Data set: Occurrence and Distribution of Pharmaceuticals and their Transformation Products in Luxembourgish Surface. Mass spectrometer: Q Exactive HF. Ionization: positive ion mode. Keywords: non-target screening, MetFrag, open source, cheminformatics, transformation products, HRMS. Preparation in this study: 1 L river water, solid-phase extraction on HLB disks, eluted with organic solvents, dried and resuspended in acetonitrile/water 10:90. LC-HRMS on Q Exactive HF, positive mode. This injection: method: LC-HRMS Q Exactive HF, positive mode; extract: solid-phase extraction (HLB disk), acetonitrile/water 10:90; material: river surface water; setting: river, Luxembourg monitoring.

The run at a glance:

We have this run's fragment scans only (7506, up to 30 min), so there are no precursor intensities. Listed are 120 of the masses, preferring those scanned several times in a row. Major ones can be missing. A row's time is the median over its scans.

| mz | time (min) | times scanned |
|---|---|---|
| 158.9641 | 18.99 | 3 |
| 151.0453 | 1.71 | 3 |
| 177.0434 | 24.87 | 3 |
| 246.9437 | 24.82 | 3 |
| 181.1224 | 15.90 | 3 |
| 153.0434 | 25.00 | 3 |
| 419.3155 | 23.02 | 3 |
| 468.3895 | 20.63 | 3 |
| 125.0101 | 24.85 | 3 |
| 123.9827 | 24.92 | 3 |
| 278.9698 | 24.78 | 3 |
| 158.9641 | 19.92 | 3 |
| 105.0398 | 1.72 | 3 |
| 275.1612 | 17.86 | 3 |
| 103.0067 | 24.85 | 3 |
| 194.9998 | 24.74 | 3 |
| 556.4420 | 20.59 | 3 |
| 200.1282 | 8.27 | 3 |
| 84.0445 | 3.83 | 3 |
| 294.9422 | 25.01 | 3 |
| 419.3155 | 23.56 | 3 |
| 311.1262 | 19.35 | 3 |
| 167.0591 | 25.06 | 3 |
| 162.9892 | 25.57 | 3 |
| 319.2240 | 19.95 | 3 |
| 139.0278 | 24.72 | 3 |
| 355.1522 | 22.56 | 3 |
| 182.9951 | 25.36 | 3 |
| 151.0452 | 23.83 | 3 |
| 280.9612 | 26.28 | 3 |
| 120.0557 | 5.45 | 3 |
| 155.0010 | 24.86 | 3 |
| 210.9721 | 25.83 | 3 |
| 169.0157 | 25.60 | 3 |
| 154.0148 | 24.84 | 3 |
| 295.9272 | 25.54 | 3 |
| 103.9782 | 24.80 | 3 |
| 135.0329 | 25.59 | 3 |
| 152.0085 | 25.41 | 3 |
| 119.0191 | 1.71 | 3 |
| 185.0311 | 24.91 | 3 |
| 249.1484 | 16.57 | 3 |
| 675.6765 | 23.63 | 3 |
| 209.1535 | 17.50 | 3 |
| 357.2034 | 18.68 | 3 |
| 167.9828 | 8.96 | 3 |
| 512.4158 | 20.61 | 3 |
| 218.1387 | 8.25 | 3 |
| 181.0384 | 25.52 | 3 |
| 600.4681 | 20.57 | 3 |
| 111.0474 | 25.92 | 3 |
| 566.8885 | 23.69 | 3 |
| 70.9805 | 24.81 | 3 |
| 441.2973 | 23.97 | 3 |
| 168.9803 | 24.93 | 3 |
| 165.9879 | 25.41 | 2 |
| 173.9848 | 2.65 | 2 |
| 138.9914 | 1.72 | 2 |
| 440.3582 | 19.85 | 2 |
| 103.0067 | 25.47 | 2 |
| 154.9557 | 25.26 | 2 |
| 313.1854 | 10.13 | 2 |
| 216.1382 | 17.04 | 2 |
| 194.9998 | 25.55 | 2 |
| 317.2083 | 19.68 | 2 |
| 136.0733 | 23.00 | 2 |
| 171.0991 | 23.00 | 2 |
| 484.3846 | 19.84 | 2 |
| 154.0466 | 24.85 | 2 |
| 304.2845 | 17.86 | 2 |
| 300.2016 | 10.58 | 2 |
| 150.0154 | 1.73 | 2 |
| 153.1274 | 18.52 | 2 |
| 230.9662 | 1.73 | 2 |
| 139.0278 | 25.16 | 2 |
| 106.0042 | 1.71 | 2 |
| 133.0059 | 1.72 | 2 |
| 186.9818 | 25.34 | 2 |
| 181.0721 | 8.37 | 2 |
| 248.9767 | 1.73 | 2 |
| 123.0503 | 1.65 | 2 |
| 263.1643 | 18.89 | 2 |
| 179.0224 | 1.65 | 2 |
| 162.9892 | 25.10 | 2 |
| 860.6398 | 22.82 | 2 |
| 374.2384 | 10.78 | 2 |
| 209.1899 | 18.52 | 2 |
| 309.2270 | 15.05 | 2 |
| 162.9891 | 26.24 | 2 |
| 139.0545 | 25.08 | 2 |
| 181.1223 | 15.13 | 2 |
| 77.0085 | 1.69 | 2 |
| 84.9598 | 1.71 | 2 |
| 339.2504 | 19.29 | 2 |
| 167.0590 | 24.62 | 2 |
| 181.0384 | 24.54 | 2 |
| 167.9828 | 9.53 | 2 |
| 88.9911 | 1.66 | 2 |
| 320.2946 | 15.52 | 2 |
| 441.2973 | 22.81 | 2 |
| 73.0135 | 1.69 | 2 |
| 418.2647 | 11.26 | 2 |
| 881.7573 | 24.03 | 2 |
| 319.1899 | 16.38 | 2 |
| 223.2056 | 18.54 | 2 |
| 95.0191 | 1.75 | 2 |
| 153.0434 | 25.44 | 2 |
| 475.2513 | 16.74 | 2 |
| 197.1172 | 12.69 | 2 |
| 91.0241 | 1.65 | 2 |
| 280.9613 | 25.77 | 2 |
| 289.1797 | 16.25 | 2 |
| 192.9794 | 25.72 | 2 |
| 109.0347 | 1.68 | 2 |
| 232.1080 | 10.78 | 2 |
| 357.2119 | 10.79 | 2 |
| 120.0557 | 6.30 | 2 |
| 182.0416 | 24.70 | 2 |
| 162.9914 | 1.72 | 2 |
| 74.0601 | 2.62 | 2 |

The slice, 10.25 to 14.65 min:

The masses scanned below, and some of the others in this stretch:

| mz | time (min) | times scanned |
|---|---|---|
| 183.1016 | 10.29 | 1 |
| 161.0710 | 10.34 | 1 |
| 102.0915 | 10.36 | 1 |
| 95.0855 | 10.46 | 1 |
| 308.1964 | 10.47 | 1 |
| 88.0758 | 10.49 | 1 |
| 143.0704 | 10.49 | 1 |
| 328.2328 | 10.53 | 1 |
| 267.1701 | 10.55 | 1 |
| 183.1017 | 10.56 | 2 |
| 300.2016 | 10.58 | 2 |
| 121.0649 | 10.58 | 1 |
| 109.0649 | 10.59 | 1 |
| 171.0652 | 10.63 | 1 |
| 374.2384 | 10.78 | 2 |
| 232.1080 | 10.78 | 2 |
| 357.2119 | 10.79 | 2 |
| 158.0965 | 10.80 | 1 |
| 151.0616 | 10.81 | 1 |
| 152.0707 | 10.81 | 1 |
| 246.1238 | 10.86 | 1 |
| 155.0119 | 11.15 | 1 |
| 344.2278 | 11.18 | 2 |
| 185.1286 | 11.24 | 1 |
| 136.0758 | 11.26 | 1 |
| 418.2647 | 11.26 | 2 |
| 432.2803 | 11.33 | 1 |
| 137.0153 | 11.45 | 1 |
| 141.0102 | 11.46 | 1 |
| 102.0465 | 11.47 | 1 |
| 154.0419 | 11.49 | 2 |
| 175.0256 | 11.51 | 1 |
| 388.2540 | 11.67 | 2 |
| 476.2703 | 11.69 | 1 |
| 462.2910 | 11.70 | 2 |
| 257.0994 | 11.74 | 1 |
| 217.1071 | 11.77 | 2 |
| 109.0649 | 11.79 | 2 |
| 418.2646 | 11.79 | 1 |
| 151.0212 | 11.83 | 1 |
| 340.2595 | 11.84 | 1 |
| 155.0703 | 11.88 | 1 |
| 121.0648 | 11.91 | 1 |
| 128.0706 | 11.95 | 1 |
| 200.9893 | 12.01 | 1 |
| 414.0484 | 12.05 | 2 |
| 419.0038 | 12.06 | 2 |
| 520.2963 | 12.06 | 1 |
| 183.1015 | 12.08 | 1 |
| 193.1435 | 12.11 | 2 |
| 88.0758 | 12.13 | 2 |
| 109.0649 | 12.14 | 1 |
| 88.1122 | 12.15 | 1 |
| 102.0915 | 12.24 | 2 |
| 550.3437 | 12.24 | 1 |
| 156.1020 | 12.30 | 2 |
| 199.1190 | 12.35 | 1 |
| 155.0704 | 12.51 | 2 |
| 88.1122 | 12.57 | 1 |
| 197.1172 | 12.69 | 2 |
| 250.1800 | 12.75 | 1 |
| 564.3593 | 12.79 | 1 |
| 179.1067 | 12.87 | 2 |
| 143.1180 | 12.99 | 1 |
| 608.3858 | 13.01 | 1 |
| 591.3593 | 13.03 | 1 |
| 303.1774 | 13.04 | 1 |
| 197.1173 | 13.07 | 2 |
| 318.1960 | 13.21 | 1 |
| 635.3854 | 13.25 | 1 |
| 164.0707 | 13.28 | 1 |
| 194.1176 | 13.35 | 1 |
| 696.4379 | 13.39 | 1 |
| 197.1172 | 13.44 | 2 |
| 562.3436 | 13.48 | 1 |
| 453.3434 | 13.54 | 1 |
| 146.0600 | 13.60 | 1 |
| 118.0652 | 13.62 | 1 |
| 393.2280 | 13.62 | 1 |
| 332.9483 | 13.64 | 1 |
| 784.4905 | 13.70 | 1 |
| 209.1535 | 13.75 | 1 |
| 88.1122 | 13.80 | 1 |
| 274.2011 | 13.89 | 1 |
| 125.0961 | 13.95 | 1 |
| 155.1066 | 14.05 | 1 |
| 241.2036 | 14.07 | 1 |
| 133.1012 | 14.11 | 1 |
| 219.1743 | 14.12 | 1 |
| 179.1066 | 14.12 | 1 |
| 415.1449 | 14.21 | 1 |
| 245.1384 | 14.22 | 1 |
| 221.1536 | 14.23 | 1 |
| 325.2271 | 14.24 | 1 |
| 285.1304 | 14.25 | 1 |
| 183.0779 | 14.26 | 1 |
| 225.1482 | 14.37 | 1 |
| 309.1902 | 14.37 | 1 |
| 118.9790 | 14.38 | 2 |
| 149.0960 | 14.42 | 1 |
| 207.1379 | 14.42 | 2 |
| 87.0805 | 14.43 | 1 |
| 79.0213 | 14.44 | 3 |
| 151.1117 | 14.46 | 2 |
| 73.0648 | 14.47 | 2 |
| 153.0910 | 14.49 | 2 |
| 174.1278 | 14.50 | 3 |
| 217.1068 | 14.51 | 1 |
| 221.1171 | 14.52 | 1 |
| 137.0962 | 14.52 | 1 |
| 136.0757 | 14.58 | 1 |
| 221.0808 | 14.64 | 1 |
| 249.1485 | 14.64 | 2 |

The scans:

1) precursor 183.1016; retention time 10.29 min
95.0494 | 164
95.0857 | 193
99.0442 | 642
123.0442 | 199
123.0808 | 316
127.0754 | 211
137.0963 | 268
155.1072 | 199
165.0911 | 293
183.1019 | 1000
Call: Ion C10H15O3+, likely [M+H]+ of C10H14O3; structure open. Confidence 0.74.
Peaks:
  m/z 183.1019 C10H15O3+ (precursor)
  m/z 165.0911 C10H13O2+ (loss of H2O)
  m/z 155.1072 C9H15O2+ (loss of CO)
  m/z 137.0963 C9H13O+ (loss of CH2O2)
  m/z 127.0754 C7H11O2+ (loss of C3H4O)
  m/z 123.0808 C8H11O+ (loss of C2H4O2)
  m/z 123.0442 C7H7O2+ (loss of C3H8O)
  m/z 99.0442 C5H7O2+ (loss of C5H8O)
  m/z 95.0857 C7H11+ (loss of C3H4O3)
  m/z 95.0494 C6H7O+ (loss of C4H8O2)

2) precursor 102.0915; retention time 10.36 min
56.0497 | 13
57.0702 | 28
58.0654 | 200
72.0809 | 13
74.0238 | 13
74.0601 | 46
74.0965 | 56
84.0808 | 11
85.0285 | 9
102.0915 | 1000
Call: Composition C5H12NO+; not identified further. Confidence 1.00.
Peaks:
  m/z 102.0915 C5H12NO+ (precursor)
  m/z 84.0808 C5H10N+ (loss of H2O)
  m/z 74.0965 C4H12N+ (loss of CO)
  m/z 74.0601 C3H8NO+ (loss of C2H4)
  m/z 72.0809 C4H10N+ (loss of CH2O)
  m/z 58.0654 C3H8N+ (loss of C2H4O)
  m/z 57.0702 C4H9+ (loss of CH3NO)
  m/z 56.0497 C3H6N+ (loss of C2H6O)

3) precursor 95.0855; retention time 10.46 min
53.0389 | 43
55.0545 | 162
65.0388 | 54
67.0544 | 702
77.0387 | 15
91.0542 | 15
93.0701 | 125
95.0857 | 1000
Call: Composition C7H11+; not identified further. Confidence 1.00.
Peaks:
  m/z 95.0857 C7H11+ (precursor)
  m/z 67.0544 C5H7+ (loss of C2H4)
  m/z 65.0388 C5H5+ (loss of C2H6)
  m/z 55.0545 C4H7+ (loss of C3H4)
  m/z 53.0389 C4H5+ (loss of C3H6)

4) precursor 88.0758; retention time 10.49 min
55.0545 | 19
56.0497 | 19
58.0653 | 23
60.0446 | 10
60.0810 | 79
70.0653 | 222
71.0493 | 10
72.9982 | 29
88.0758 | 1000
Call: Ion C4H10NO+, likely [M+H]+ of C4H9NO; structure open. Confidence 0.78.
Peaks:
  m/z 88.0758 C4H10NO+ (precursor)
  m/z 71.0493 C4H7O+ (loss of NH3)
  m/z 70.0653 C4H8N+ (loss of H2O)
  m/z 60.0810 C3H10N+ (loss of CO)
  m/z 60.0446 C2H6NO+ (loss of C2H4)
  m/z 58.0653 C3H8N+ (loss of CH2O)
  m/z 56.0497 C3H6N+ (loss of CH4O)
Candidates for C4H9NO [M+H]+, with the chance of each:
  4% 2-methylazetidin-2-ol, CC1(O)CCN1
  4% 3-aminobut-3-en-2-ol, C=C(N)C(C)O
  3% 1-imino-2-methylpropan-2-ol, CC(C)(O)C=N
  89% something else

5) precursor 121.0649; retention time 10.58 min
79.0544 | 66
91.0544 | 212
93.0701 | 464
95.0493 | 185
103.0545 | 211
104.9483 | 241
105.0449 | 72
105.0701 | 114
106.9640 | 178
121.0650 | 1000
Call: Composition C8H9O+; not identified further. Confidence 1.00.
Peaks:
  m/z 121.0650 C8H9O+ (precursor)
  m/z 103.0545 C8H7+ (loss of H2O)
  m/z 95.0493 C6H7O+ (loss of C2H2)
  m/z 93.0701 C7H9+ (loss of CO)
  m/z 91.0544 C7H7+ (loss of CH2O)
  m/z 79.0544 C6H7+ (loss of C2H2O)

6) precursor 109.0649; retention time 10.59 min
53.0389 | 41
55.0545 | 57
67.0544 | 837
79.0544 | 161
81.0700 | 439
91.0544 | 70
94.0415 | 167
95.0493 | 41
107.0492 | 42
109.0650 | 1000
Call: Composition C7H9O+; not identified further. Confidence 1.00.
Peaks:
  m/z 109.0650 C7H9O+ (precursor)
  m/z 95.0493 C6H7O+ (loss of CH2)
  m/z 94.0415 C6H6O+•
  m/z 91.0544 C7H7+ (loss of H2O)
  m/z 81.0700 C6H9+ (loss of CO)
  m/z 79.0544 C6H7+ (loss of CH2O)
  m/z 67.0544 C5H7+ (loss of C2H2O)
  m/z 55.0545 C4H7+ (loss of C3H2O)
  m/z 53.0389 C4H5+ (loss of C3H4O)

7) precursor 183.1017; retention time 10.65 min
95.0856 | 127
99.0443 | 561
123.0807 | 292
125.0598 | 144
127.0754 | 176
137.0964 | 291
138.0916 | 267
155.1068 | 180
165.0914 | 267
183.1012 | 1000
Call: Composition C10H15O3+; not identified further. Confidence 0.99.
Peaks:
  m/z 183.1012 C10H15O3+ (precursor)
  m/z 165.0914 C10H13O2+ (loss of H2O)
  m/z 155.1068 C9H15O2+ (loss of CO)
  m/z 137.0964 C9H13O+ (loss of CH2O2)
  m/z 127.0754 C7H11O2+ (loss of C3H4O)
  m/z 125.0598 C7H9O2+ (loss of C3H6O)
  m/z 123.0807 C8H11O+ (loss of C2H4O2)
  m/z 99.0443 C5H7O2+ (loss of C5H8O)
  m/z 95.0856 C7H11+ (loss of C3H4O3)

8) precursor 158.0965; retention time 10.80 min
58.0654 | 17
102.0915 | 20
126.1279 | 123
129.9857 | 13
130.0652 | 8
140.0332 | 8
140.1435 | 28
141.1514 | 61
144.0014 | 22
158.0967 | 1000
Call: Best ion formula, uncertain: C11H12N+. The call may need more than this one scan.

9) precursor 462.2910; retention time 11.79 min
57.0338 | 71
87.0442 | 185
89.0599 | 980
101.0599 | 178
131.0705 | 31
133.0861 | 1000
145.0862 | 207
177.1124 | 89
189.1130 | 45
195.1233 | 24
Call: Ion C19H44NO11+, likely [M+NH4]+ of C19H40O11; structure open. Confidence 0.99. Class: Glycerolipids.
Peaks:
  m/z 189.1130 C9H17O4+
  m/z 177.1124 C8H17O4+
  m/z 145.0862 C7H13O3+
  m/z 133.0861 C6H13O3+
  m/z 101.0599 C5H9O2+
  m/z 89.0599 C4H9O2+
  m/z 87.0442 C4H7O2+
  m/z 57.0338 C3H5O+
Candidates for C19H40O11 [M+NH4]+, with the chance of each:
  6% OCCOCCOCCOCCOCC(O)COCCOCCOCCOCCO (in silico)
  5% OCCOCCOCCOCCOCCOCC(O)COCCOCCOCCO (in silico)
  89% something else

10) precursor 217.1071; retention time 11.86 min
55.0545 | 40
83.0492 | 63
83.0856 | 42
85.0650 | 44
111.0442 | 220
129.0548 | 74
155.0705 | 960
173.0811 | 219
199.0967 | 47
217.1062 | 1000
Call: Composition C10H17O5+; not identified further. Confidence 0.99.
Peaks:
  m/z 217.1062 C10H17O5+ (precursor)
  m/z 199.0967 C10H15O4+ (loss of H2O)
  m/z 173.0811 C8H13O4+ (loss of C2H4O)
  m/z 155.0705 C8H11O3+ (loss of C2H6O2)
  m/z 129.0548 C6H9O3+ (loss of C4H8O2)
  m/z 111.0442 C6H7O2+
  m/z 85.0650 C5H9O+
  m/z 83.0856 C6H11+
  m/z 83.0492 C5H7O+
  m/z 55.0545 C4H7+

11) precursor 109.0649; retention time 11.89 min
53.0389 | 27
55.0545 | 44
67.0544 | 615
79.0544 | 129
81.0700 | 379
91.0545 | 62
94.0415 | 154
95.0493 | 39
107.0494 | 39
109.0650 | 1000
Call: Composition C7H9O+; not identified further. Confidence 1.00.
Peaks:
  m/z 109.0650 C7H9O+ (precursor)
  m/z 95.0493 C6H7O+ (loss of CH2)
  m/z 94.0415 C6H6O+•
  m/z 91.0545 C7H7+ (loss of H2O)
  m/z 81.0700 C6H9+ (loss of CO)
  m/z 79.0544 C6H7+ (loss of CH2O)
  m/z 67.0544 C5H7+ (loss of C2H2O)
  m/z 55.0545 C4H7+ (loss of C3H2O)
  m/z 53.0389 C4H5+ (loss of C3H4O)

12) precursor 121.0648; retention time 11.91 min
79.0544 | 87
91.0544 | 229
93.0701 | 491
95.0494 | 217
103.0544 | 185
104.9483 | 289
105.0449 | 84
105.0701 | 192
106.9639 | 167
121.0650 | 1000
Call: Composition C8H9O+; not identified further. Confidence 1.00.
Peaks:
  m/z 121.0650 C8H9O+ (precursor)
  m/z 103.0544 C8H7+ (loss of H2O)
  m/z 95.0494 C6H7O+ (loss of C2H2)
  m/z 93.0701 C7H9+ (loss of CO)
  m/z 91.0544 C7H7+ (loss of CH2O)
  m/z 79.0544 C6H7+ (loss of C2H2O)

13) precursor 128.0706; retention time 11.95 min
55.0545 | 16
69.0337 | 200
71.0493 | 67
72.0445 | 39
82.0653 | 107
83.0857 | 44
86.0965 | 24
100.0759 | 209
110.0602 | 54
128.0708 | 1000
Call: Ion C6H10NO2+, likely [M+H]+ of C6H9NO2; structure open. Confidence 0.86.
Peaks:
  m/z 128.0708 C6H10NO2+ (precursor)
  m/z 110.0602 C6H8NO+ (loss of H2O)
  m/z 100.0759 C5H10NO+ (loss of CO)
  m/z 82.0653 C5H8N+ (loss of CH2O2)
  m/z 72.0445 C3H6NO+ (loss of C3H4O)
  m/z 71.0493 C4H7O+ (loss of C2H3NO)
  m/z 69.0337 C4H5O+ (loss of C2H5NO)
  m/z 55.0545 C4H7+ (loss of C2H3NO2)

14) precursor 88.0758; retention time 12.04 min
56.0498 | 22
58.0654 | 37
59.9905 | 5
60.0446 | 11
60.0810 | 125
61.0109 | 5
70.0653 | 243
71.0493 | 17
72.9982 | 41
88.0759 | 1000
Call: Ion C4H10NO+, likely [M+H]+ of C4H9NO; structure open. Confidence 0.79.
Peaks:
  m/z 88.0759 C4H10NO+ (precursor)
  m/z 71.0493 C4H7O+ (loss of NH3)
  m/z 70.0653 C4H8N+ (loss of H2O)
  m/z 60.0810 C3H10N+ (loss of CO)
  m/z 60.0446 C2H6NO+ (loss of C2H4)
  m/z 58.0654 C3H8N+ (loss of CH2O)
  m/z 56.0498 C3H6N+ (loss of CH4O)
Candidates for C4H9NO [M+H]+, with the chance of each:
  4% 2-methylazetidin-2-ol, CC1(O)CCN1
  4% 3-aminobut-3-en-2-ol, C=C(N)C(C)O
  3% 1-imino-2-methylpropan-2-ol, CC(C)(O)C=N
  89% something else

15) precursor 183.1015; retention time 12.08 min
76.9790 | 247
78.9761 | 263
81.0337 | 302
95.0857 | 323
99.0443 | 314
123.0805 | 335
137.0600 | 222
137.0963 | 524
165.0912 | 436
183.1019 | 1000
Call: Composition C10H15O3+; not identified further. Confidence 1.00.
Peaks:
  m/z 183.1019 C10H15O3+ (precursor)
  m/z 165.0912 C10H13O2+ (loss of H2O)
  m/z 137.0963 C9H13O+ (loss of CH2O2)
  m/z 137.0600 C8H9O2+ (loss of C2H6O)
  m/z 123.0805 C8H11O+ (loss of C2H4O2)
  m/z 99.0443 C5H7O2+ (loss of C5H8O)
  m/z 95.0857 C7H11+ (loss of C3H4O3)
  m/z 81.0337 C5H5O+
Candidates for C10H14O3 [M+H]+, with the chance of each:
  7% Salinilactone B, CC(C)CC(=O)C12CC1COC2=O
  6% Salinilactone A, CCCCC(=O)C12CC1COC2=O
  87% something else

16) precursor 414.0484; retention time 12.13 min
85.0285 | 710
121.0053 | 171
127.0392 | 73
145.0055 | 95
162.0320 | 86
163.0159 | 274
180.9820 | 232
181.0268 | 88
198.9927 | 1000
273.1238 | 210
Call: Tentative: Sucralose (C12H19Cl3O8, [M+NH4]+), OCC1OC(OC2(CCl)OC(CCl)C(O)C2O)C(O)C(O)C1Cl, or a close isomer. Belongs to Organooxygen compounds.
Peaks:
  m/z 198.9927 C6H9Cl2O3+
  m/z 180.9820 C6H7Cl2O2+
  m/z 163.0159 C6H8ClO3+
  m/z 162.0320 C6H9ClNO2+
  m/z 145.0055 C6H6ClO2+
  m/z 127.0392 C6H7O3+
  m/z 121.0053 C4H6ClO2+
  m/z 85.0285 C4H5O2+

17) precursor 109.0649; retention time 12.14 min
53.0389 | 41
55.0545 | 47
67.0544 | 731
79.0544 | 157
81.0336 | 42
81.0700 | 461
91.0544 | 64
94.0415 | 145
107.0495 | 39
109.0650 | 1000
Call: Composition C7H9O+; not identified further. Confidence 1.00.
Peaks:
  m/z 109.0650 C7H9O+ (precursor)
  m/z 94.0415 C6H6O+•
  m/z 91.0544 C7H7+ (loss of H2O)
  m/z 81.0700 C6H9+ (loss of CO)
  m/z 81.0336 C5H5O+ (loss of C2H4)
  m/z 79.0544 C6H7+ (loss of CH2O)
  m/z 67.0544 C5H7+ (loss of C2H2O)
  m/z 55.0545 C4H7+ (loss of C3H2O)
  m/z 53.0389 C4H5+ (loss of C3H4O)

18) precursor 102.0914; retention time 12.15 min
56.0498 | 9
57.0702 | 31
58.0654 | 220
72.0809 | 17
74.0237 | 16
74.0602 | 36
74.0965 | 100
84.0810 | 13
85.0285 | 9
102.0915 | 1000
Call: Composition C5H12NO+; not identified further. Confidence 1.00.
Peaks:
  m/z 102.0915 C5H12NO+ (precursor)
  m/z 84.0810 C5H10N+ (loss of H2O)
  m/z 74.0965 C4H12N+ (loss of CO)
  m/z 74.0602 C3H8NO+ (loss of C2H4)
  m/z 72.0809 C4H10N+ (loss of CH2O)
  m/z 58.0654 C3H8N+ (loss of C2H4O)
  m/z 57.0702 C4H9+ (loss of CH3NO)
  m/z 56.0498 C3H6N+ (loss of C2H6O)

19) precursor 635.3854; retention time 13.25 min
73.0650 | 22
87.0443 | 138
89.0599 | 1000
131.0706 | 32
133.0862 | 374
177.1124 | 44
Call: Likely HO-PEG14-OH, OCCOCCOCCOCCOCCOCCOCCOCCOCCOCCOCCOCCOCCOCCO (C28H58O15, [M+H]+). Confidence 0.83. Class: Organooxygen compounds.
Peaks:
  m/z 177.1124 C8H17O4+
  m/z 133.0862 C6H13O3+
  m/z 89.0599 C4H9O2+
  m/z 87.0443 C4H7O2+
Candidates for C28H58O15 [M+H]+, with the chance of each:
  83% HO-PEG14-OH, OCCOCCOCCOCCOCCOCCOCCOCCOCCOCCOCCOCCOCCOCCO
  17% something else

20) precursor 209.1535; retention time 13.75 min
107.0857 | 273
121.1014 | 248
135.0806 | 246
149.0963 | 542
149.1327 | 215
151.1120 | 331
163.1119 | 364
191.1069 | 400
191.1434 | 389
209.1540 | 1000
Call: Ion C13H21O2+, likely [M+H]+ of C13H20O2; structure open. Confidence 0.73.
Peaks:
  m/z 209.1540 C13H21O2+ (precursor)
  m/z 191.1434 C13H19O+ (loss of H2O)
  m/z 163.1119 C11H15O+ (loss of C2H6O)
  m/z 151.1120 C10H15O+ (loss of C3H6O)
  m/z 149.1327 C11H17+ (loss of C2H4O2)
  m/z 149.0963 C10H13O+ (loss of C3H8O)
  m/z 135.0806 C9H11O+ (loss of C4H10O)
  m/z 121.1014 C9H13+ (loss of C4H8O2)
  m/z 107.0857 C8H11+
Candidates for C13H20O2 [M+H]+, with the chance of each:
  8% CC(=O)C=CC12OC1(C)CCCC2(C)C
  4% CC1=CC(=O)CC(C)(C)C1=CCC(C)O
  88% something else

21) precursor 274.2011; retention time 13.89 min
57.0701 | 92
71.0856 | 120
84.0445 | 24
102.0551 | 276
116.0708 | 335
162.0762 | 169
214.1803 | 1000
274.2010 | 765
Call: Composition C14H28NO4+; not identified further. Confidence 1.00. Class: Carboxylic acids and derivatives.
Peaks:
  m/z 274.2010 C14H28NO4+ (precursor)
  m/z 214.1803 C12H24NO2+ (loss of C2H4O2)
  m/z 162.0762 C6H12NO4+
  m/z 116.0708 C5H10NO2+
  m/z 102.0551 C4H8NO2+
  m/z 71.0856 C5H11+
  m/z 57.0701 C4H9+

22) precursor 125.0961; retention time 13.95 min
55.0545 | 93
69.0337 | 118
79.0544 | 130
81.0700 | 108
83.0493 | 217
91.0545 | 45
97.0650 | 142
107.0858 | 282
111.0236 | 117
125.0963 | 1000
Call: Composition C8H13O+; not identified further. Confidence 1.00.
Peaks:
  m/z 125.0963 C8H13O+ (precursor)
  m/z 107.0858 C8H11+ (loss of H2O)
  m/z 97.0650 C6H9O+ (loss of C2H4)
  m/z 91.0545 C7H7+
  m/z 83.0493 C5H7O+ (loss of C3H6)
  m/z 81.0700 C6H9+ (loss of C2H4O)
  m/z 79.0544 C6H7+ (loss of C2H6O)
  m/z 69.0337 C4H5O+ (loss of C4H8)
  m/z 55.0545 C4H7+ (loss of C4H6O)

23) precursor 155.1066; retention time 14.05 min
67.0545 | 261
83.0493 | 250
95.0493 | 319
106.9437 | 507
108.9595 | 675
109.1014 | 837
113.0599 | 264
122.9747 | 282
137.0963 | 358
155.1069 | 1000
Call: Ion C9H15O2+, likely [M+H]+ of C9H14O2; structure open. Confidence 0.94.
Peaks:
  m/z 155.1069 C9H15O2+ (precursor)
  m/z 137.0963 C9H13O+ (loss of H2O)
  m/z 113.0599 C6H9O2+ (loss of C3H6)
  m/z 109.1014 C8H13+ (loss of CH2O2)
  m/z 95.0493 C6H7O+ (loss of C3H8O)
  m/z 83.0493 C5H7O+ (loss of C4H8O)
  m/z 67.0545 C5H7+ (loss of C4H8O2)

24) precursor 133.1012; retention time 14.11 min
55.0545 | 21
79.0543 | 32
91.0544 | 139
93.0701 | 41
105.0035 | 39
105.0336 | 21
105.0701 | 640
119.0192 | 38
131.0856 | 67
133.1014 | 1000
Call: Composition C10H13+; not identified further. Confidence 1.00.
Peaks:
  m/z 133.1014 C10H13+ (precursor)
  m/z 105.0701 C8H9+ (loss of C2H4)
  m/z 93.0701 C7H9+ (loss of C3H4)
  m/z 91.0544 C7H7+ (loss of C3H6)
  m/z 79.0543 C6H7+ (loss of C4H6)

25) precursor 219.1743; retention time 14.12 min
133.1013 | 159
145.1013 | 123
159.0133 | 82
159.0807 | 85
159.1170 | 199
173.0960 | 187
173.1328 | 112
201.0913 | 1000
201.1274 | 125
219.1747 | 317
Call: Composition C15H23O+; not identified further.

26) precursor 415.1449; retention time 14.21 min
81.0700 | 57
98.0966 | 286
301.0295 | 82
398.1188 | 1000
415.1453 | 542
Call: C17H20F6N2O3, seen as [M+H]+; assigned to flecainide, O=C(NCC1CCCCN1)c1cc(OCC(F)(F)F)ccc1OCC(F)(F)F. Confidence 0.95. Class: Benzene and substituted derivatives.
Peaks:
  m/z 415.1453 C17H21F6N2O3+ (precursor)
  m/z 398.1188 C17H18F6NO3+ (loss of NH3)
  m/z 301.0295 C11H7F6O3+
  m/z 98.0966 C6H12N+
  m/z 81.0700 C6H9+
Candidates for C17H20F6N2O3 [M+H]+, with the chance of each:
  95% flecainide, O=C(NCC1CCCCN1)c1cc(OCC(F)(F)F)ccc1OCC(F)(F)F
  5% something else

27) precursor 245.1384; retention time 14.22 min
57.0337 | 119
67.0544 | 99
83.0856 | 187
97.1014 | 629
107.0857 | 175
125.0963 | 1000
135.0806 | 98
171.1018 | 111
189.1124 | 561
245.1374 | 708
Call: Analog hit: Diethyl 2-methyl-3-oxosuccinate | CCOC(=O)C(=O)C(C)C(=O)OCC | [M+H]+ | delta +42.0470 | +C3H6. (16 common, 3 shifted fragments) Ion C12H21O5+, neutral C12H20O5. The formula is firmer than the structure.
Peaks:
  m/z 245.1374 C12H21O5+ (precursor)
  m/z 189.1124 C9H17O4+ (loss of C3H4O)
  m/z 171.1018 C9H15O3+ (loss of C3H6O2)
  m/z 135.0806 C9H11O+
  m/z 125.0963 C8H13O+
  m/z 107.0857 C8H11+
  m/z 97.1014 C7H13+
  m/z 83.0856 C6H11+
  m/z 67.0544 C5H7+
  m/z 57.0337 C3H5O+

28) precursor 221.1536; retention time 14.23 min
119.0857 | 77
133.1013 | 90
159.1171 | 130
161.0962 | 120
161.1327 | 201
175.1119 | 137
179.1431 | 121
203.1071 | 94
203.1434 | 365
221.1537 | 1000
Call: Composition C14H21O2+; not identified further. Confidence 0.99.
Peaks:
  m/z 221.1537 C14H21O2+ (precursor)
  m/z 203.1434 C14H19O+ (loss of H2O)
  m/z 179.1431 C12H19O+ (loss of C2H2O)
  m/z 175.1119 C12H15O+ (loss of C2H6O)
  m/z 161.1327 C12H17+ (loss of C2H4O2)
  m/z 161.0962 C11H13O+ (loss of C3H8O)
  m/z 159.1171 C12H15+ (loss of C2H6O2)
  m/z 133.1013 C10H13+ (loss of C4H8O2)
  m/z 119.0857 C9H11+

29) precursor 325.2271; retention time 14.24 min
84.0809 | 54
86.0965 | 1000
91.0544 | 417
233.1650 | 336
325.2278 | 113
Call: C21H29N2O, seen as [M]+. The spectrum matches Denatonium, CC[N+](CC)(CC(=O)Nc1c(C)cccc1C)Cc1ccccc1 (MSI level 2). Compound class: Organic acids and derivatives > Carboxylic acids and derivatives.
Peaks:
  m/z 325.2278 C21H29N2O+ (precursor)
  m/z 233.1650 C14H21N2O+ (loss of C7H8)
  m/z 91.0544 C7H7+ benzyl/tropylium
  m/z 86.0965 C5H12N+
  m/z 84.0809 C5H10N+

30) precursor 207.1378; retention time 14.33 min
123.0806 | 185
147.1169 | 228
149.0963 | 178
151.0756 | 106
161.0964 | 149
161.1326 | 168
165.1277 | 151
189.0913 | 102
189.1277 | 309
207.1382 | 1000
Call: Composition C13H19O2+; not identified further. Confidence 1.00.
Peaks:
  m/z 207.1382 C13H19O2+ (precursor)
  m/z 189.1277 C13H17O+ (loss of H2O)
  m/z 165.1277 C11H17O+ (loss of C2H2O)
  m/z 161.1326 C12H17+ (loss of CH2O2)
  m/z 161.0964 C11H13O+ (loss of C2H6O)
  m/z 151.0756 C9H11O2+ (loss of C4H8)
  m/z 149.0963 C10H13O+ (loss of C3H6O)
  m/z 147.1169 C11H15+ (loss of C2H4O2)
  m/z 123.0806 C8H11O+ (loss of C5H8O)

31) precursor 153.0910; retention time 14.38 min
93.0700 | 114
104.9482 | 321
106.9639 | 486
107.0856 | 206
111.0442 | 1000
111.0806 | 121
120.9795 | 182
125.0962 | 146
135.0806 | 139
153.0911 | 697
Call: Composition C9H13O2+; not identified further. Confidence 0.99.
Peaks:
  m/z 153.0911 C9H13O2+ (precursor)
  m/z 135.0806 C9H11O+ (loss of H2O)
  m/z 125.0962 C8H13O+ (loss of CO)
  m/z 111.0806 C7H11O+ (loss of C2H2O)
  m/z 111.0442 C6H7O2+ (loss of C3H6)
  m/z 107.0856 C8H11+ (loss of CH2O2)
  m/z 93.0700 C7H9+ (loss of C2H4O2)

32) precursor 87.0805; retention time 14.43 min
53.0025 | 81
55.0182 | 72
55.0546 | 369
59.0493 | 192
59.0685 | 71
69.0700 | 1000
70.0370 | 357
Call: Ion C5H11O+, likely [M+H]+ of C5H10O; structure open. Confidence 1.00. Class: Organooxygen compounds.
Peaks:
  m/z 69.0700 C5H9+ (loss of H2O)
  m/z 59.0493 C3H7O+ (loss of C2H4)
  m/z 55.0546 C4H7+ (loss of CH4O)
Candidates for C5H10O [M+H]+, with the chance of each:
  37% Pentanal, CCCCC=O
  7% Isovaleraldehyde, CC(C)CC=O
  6% 2-methylbutanal, CCC(C)C=O
  5% 2-methyl-3-buten-2-ol, C=CC(C)(C)O
  45% something else

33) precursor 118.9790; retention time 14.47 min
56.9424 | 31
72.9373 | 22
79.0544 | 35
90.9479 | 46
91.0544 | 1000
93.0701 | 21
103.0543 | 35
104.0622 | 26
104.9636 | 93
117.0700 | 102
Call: No confident match or formula.

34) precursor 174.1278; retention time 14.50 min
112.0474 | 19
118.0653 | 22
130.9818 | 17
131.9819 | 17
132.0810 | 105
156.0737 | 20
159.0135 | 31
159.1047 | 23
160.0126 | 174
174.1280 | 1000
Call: Ion C12H16N+, likely [M+H]+ of C12H15N; structure open.

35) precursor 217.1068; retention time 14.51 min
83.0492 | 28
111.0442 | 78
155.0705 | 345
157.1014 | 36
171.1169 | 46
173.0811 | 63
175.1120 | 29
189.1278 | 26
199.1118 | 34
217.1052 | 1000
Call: Tentative formulas, best first: C10H17O5+, score 0.72. If right, neutral C10H16O5, [M+H]+. Assuming C10H17O5+: fragments: 173.0811 C8H13O4+, 155.0705 C8H11O3+, 111.0442 C6H7O2+, 83.0492 C5H7O+.

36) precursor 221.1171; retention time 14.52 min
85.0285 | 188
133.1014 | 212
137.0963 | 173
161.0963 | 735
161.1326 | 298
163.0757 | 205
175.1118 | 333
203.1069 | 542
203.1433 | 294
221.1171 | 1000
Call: Composition C13H17O3+; not identified further. Confidence 1.00.
Peaks:
  m/z 221.1171 C13H17O3+ (precursor)
  m/z 203.1069 C13H15O2+ (loss of H2O)
  m/z 175.1118 C12H15O+ (loss of CH2O2)
  m/z 163.0757 C10H11O2+ (loss of C3H6O)
  m/z 161.0963 C11H13O+ (loss of C2H4O2)
  m/z 137.0963 C9H13O+ (loss of C4H4O2)
  m/z 133.1014 C10H13+ (loss of C3H4O3)
  m/z 85.0285 C4H5O2+
Candidates for C13H16O3 [M+H]+, with the chance of each:
  11% CC(=O)C=CC12OC1(C)C=CC(=O)C2(C)C
  89% something else

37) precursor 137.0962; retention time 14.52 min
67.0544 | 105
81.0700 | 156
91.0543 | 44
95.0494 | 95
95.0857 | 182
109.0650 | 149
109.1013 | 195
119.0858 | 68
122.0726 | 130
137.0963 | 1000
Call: Composition C9H13O+; not identified further. Confidence 1.00.
Peaks:
  m/z 137.0963 C9H13O+ (precursor)
  m/z 122.0726 C8H10O+•
  m/z 119.0858 C9H11+ (loss of H2O)
  m/z 109.1013 C8H13+ (loss of CO)
  m/z 109.0650 C7H9O+ (loss of C2H4)
  m/z 95.0857 C7H11+ (loss of C2H2O)
  m/z 95.0494 C6H7O+ (loss of C3H6)
  m/z 91.0543 C7H7+ (loss of C2H6O)
  m/z 81.0700 C6H9+ (loss of C3H4O)
  m/z 67.0544 C5H7+ (loss of C4H6O)

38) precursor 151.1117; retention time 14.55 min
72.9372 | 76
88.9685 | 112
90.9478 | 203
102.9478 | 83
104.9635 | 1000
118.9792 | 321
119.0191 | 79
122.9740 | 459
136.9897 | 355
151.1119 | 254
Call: Best ion formula, uncertain: C10H15O+. Much of the strong signal is not assigned to this ion.

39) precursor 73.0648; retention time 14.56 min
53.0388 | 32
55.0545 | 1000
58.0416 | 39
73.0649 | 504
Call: Ion C4H9O+, likely [M+H]+ of C4H8O; structure open. Confidence 0.95. Class: Organooxygen compounds.
Peaks:
  m/z 73.0649 C4H9O+ (precursor)
  m/z 55.0545 C4H7+ (loss of H2O)
Candidates for C4H8O [M+H]+, with the chance of each:
  47% Butanone, CCC(C)=O
  11% 2-methylpropanal, CC(C)C=O
  42% something else

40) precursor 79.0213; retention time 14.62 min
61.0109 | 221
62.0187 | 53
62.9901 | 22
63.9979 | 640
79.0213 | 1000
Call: C2H6OS, seen as [M+H]+; assigned to Dimethyl sulfoxide, C[S+](C)[O-]. Confidence 0.90.
Peaks:
  m/z 79.0213 C2H7OS+ (precursor)
  m/z 61.0109 C2H5S+ (loss of H2O)
Candidates for C2H6OS [M+H]+, with the chance of each:
  90% Dimethyl sulfoxide, C[S+](C)[O-]
  10% something else

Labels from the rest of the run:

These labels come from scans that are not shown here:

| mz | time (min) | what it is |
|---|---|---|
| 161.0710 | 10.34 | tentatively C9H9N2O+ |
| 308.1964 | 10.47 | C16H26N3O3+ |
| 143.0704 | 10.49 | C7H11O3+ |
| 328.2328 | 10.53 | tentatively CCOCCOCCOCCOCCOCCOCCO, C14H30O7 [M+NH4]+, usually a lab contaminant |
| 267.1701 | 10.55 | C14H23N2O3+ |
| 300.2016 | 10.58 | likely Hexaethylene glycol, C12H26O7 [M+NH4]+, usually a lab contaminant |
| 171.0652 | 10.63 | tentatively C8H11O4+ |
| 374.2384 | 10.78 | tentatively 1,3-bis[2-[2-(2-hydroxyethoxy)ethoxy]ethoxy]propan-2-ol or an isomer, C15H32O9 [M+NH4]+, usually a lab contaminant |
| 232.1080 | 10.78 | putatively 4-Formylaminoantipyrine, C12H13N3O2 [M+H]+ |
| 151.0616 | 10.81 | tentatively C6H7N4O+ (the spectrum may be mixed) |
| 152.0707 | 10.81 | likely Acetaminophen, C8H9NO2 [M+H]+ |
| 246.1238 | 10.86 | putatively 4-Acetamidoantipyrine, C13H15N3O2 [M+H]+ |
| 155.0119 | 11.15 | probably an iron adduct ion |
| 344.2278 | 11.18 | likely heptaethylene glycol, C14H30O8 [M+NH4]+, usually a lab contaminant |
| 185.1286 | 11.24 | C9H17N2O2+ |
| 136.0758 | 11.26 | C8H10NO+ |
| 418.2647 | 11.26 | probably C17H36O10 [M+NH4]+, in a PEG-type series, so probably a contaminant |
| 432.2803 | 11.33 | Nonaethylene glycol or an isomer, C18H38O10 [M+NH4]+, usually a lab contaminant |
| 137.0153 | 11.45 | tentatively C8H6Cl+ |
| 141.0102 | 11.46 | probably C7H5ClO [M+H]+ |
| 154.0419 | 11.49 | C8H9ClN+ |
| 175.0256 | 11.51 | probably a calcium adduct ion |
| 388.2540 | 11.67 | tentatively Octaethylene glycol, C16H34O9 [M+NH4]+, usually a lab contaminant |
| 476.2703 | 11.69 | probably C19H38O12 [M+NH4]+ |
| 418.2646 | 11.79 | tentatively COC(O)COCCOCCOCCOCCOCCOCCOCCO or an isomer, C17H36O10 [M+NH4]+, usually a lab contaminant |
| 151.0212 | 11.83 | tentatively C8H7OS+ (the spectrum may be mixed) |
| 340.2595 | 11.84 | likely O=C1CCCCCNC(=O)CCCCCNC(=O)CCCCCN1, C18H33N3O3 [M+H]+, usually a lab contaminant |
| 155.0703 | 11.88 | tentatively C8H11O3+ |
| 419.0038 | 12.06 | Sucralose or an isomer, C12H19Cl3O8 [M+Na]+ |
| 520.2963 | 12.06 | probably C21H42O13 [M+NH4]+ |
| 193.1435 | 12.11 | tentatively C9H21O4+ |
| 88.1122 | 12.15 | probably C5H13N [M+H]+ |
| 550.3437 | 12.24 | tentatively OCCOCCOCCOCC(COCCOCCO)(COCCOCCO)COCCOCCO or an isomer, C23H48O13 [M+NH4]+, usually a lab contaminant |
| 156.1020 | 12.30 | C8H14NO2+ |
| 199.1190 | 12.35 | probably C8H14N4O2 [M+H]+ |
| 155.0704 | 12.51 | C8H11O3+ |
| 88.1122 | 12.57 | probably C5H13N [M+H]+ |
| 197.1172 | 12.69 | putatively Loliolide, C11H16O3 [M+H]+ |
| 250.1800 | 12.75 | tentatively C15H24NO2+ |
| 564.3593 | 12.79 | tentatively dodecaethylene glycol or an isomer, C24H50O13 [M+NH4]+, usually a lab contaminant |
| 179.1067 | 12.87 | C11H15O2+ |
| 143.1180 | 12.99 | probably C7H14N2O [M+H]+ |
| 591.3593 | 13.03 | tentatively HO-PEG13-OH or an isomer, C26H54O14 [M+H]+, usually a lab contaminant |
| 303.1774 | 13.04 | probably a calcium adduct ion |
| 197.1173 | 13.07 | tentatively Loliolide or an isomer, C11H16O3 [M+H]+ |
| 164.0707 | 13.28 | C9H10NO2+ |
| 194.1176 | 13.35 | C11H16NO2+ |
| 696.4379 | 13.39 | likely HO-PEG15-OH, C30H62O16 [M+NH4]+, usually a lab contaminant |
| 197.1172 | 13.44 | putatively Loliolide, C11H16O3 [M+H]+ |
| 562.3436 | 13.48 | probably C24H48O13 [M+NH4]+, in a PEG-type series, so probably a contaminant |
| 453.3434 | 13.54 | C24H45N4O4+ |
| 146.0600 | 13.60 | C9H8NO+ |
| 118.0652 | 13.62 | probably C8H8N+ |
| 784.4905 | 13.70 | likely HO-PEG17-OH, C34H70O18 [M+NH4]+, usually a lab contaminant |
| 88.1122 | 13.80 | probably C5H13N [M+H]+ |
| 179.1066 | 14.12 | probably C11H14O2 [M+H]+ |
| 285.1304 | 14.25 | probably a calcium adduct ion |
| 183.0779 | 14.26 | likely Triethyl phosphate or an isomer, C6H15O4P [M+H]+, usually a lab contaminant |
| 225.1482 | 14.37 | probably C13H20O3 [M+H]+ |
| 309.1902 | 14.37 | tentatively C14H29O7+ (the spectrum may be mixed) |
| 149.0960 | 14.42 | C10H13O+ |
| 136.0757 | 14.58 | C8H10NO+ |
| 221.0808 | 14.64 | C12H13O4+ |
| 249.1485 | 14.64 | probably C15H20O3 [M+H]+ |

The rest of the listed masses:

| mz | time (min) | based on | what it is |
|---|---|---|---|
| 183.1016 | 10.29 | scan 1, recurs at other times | probably C10H14O3 [M+H]+ (perhaps background, or a peak's tail) |
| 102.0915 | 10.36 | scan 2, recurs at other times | C5H12NO+ (perhaps background, or a peak's tail) |
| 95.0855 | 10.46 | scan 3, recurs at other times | C7H11+ (perhaps background, or a peak's tail) |
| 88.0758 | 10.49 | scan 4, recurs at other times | probably C4H9NO [M+H]+ (perhaps background, or a peak's tail) |
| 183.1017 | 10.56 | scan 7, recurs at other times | C10H15O3+ (perhaps background, or a peak's tail) |
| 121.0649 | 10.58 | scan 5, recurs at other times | C8H9O+ (perhaps background, or a peak's tail) |
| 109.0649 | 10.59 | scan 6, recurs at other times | C7H9O+ (perhaps background, or a peak's tail) |
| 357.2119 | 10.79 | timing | probably [M+H]+ of the molecule that gives 374.2384 (C15H32O9), usually a lab contaminant |
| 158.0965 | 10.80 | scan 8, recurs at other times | tentatively C11H12N+ (perhaps background, or a peak's tail) |
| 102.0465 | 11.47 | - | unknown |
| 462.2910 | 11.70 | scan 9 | probably C19H40O11 [M+NH4]+, in a PEG-type series, so probably a contaminant |
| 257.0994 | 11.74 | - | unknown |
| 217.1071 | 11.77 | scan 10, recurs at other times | C10H17O5+ (perhaps background, or a peak's tail) |
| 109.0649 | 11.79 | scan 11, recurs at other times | C7H9O+ (perhaps background, or a peak's tail) |
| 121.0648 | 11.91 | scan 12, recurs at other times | C8H9O+ (perhaps background, or a peak's tail) |
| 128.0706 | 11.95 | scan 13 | probably C6H9NO2 [M+H]+ |
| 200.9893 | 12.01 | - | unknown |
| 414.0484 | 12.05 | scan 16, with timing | probably [M+NH4]+ of the molecule that gives 419.0038 (Sucralose or an isomer) |
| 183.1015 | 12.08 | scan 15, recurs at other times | C10H15O3+ (perhaps background, or a peak's tail) |
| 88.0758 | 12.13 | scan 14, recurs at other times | probably C4H9NO [M+H]+ (perhaps background, or a peak's tail) |
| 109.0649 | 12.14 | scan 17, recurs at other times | C7H9O+ (perhaps background, or a peak's tail) |
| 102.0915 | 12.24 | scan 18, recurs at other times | C5H12NO+ (perhaps background, or a peak's tail) |
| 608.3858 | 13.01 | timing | probably [M+NH4]+ of the molecule that gives 591.3593 (tentatively HO-PEG13-OH or an isomer), usually a lab contaminant |
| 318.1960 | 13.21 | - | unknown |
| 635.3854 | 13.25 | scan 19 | likely HO-PEG14-OH, C28H58O15 [M+H]+, usually a lab contaminant |
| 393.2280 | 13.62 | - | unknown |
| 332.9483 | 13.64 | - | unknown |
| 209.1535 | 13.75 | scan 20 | probably C13H20O2 [M+H]+ |
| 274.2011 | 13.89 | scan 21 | C14H28NO4+ |
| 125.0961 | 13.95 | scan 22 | C8H13O+ |
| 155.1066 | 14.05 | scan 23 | probably C9H14O2 [M+H]+ |
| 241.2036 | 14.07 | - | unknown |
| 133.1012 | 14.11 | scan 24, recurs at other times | C10H13+ (perhaps background, or a peak's tail) |
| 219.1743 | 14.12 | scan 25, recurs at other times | probably C15H23O+ (perhaps background, or a peak's tail) |
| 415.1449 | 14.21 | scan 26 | flecainide, C17H20F6N2O3 [M+H]+ |
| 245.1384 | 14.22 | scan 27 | probably C12H20O5 [M+H]+ |
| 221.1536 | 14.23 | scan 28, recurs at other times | C14H21O2+ (perhaps background, or a peak's tail) |
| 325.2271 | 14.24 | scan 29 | putatively Denatonium, C21H29N2O [M]+, usually a lab contaminant |
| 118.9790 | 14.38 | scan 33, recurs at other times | unknown (perhaps background, or a peak's tail) |
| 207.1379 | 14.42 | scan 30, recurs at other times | C13H19O2+ (perhaps background, or a peak's tail) |
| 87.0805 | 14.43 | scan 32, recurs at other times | probably C5H10O [M+H]+ (perhaps background, or a peak's tail) |
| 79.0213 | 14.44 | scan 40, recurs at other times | Dimethyl sulfoxide, C2H6OS [M+H]+, usually a lab contaminant (perhaps background, or a peak's tail) |
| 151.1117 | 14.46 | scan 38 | tentatively C10H15O+ (the spectrum may be mixed) |
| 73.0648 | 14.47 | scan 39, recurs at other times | probably C4H8O [M+H]+ (perhaps background, or a peak's tail) |
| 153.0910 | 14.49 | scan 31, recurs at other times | C9H13O2+ (perhaps background, or a peak's tail) |
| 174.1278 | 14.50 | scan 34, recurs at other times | probably C12H15N [M+H]+ (perhaps background, or a peak's tail) |
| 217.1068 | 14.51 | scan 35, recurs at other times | unknown (perhaps background, or a peak's tail) |
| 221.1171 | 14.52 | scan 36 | C13H17O3+ |
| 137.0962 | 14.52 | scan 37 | C9H13O+ |

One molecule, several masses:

- At 10.78 min, 2 masses probably come from one molecule, tentatively 1,3-bis[2-[2-(2-hydroxyethoxy)ethoxy]ethoxy]propan-2-ol or an isomer (C15H32O9), usually a lab contaminant: 374.2384 [M+NH4]+ and 357.2119 [M+H]+.
- At 12.06 min, 2 masses probably come from one molecule, Sucralose or an isomer (C12H19Cl3O8): 419.0038 [M+Na]+ and 414.0484 [M+NH4]+.
- At 13.03 min, 2 masses probably come from one molecule, tentatively HO-PEG13-OH or an isomer (C26H54O14), usually a lab contaminant: 591.3593 [M+H]+ and 608.3858 [M+NH4]+.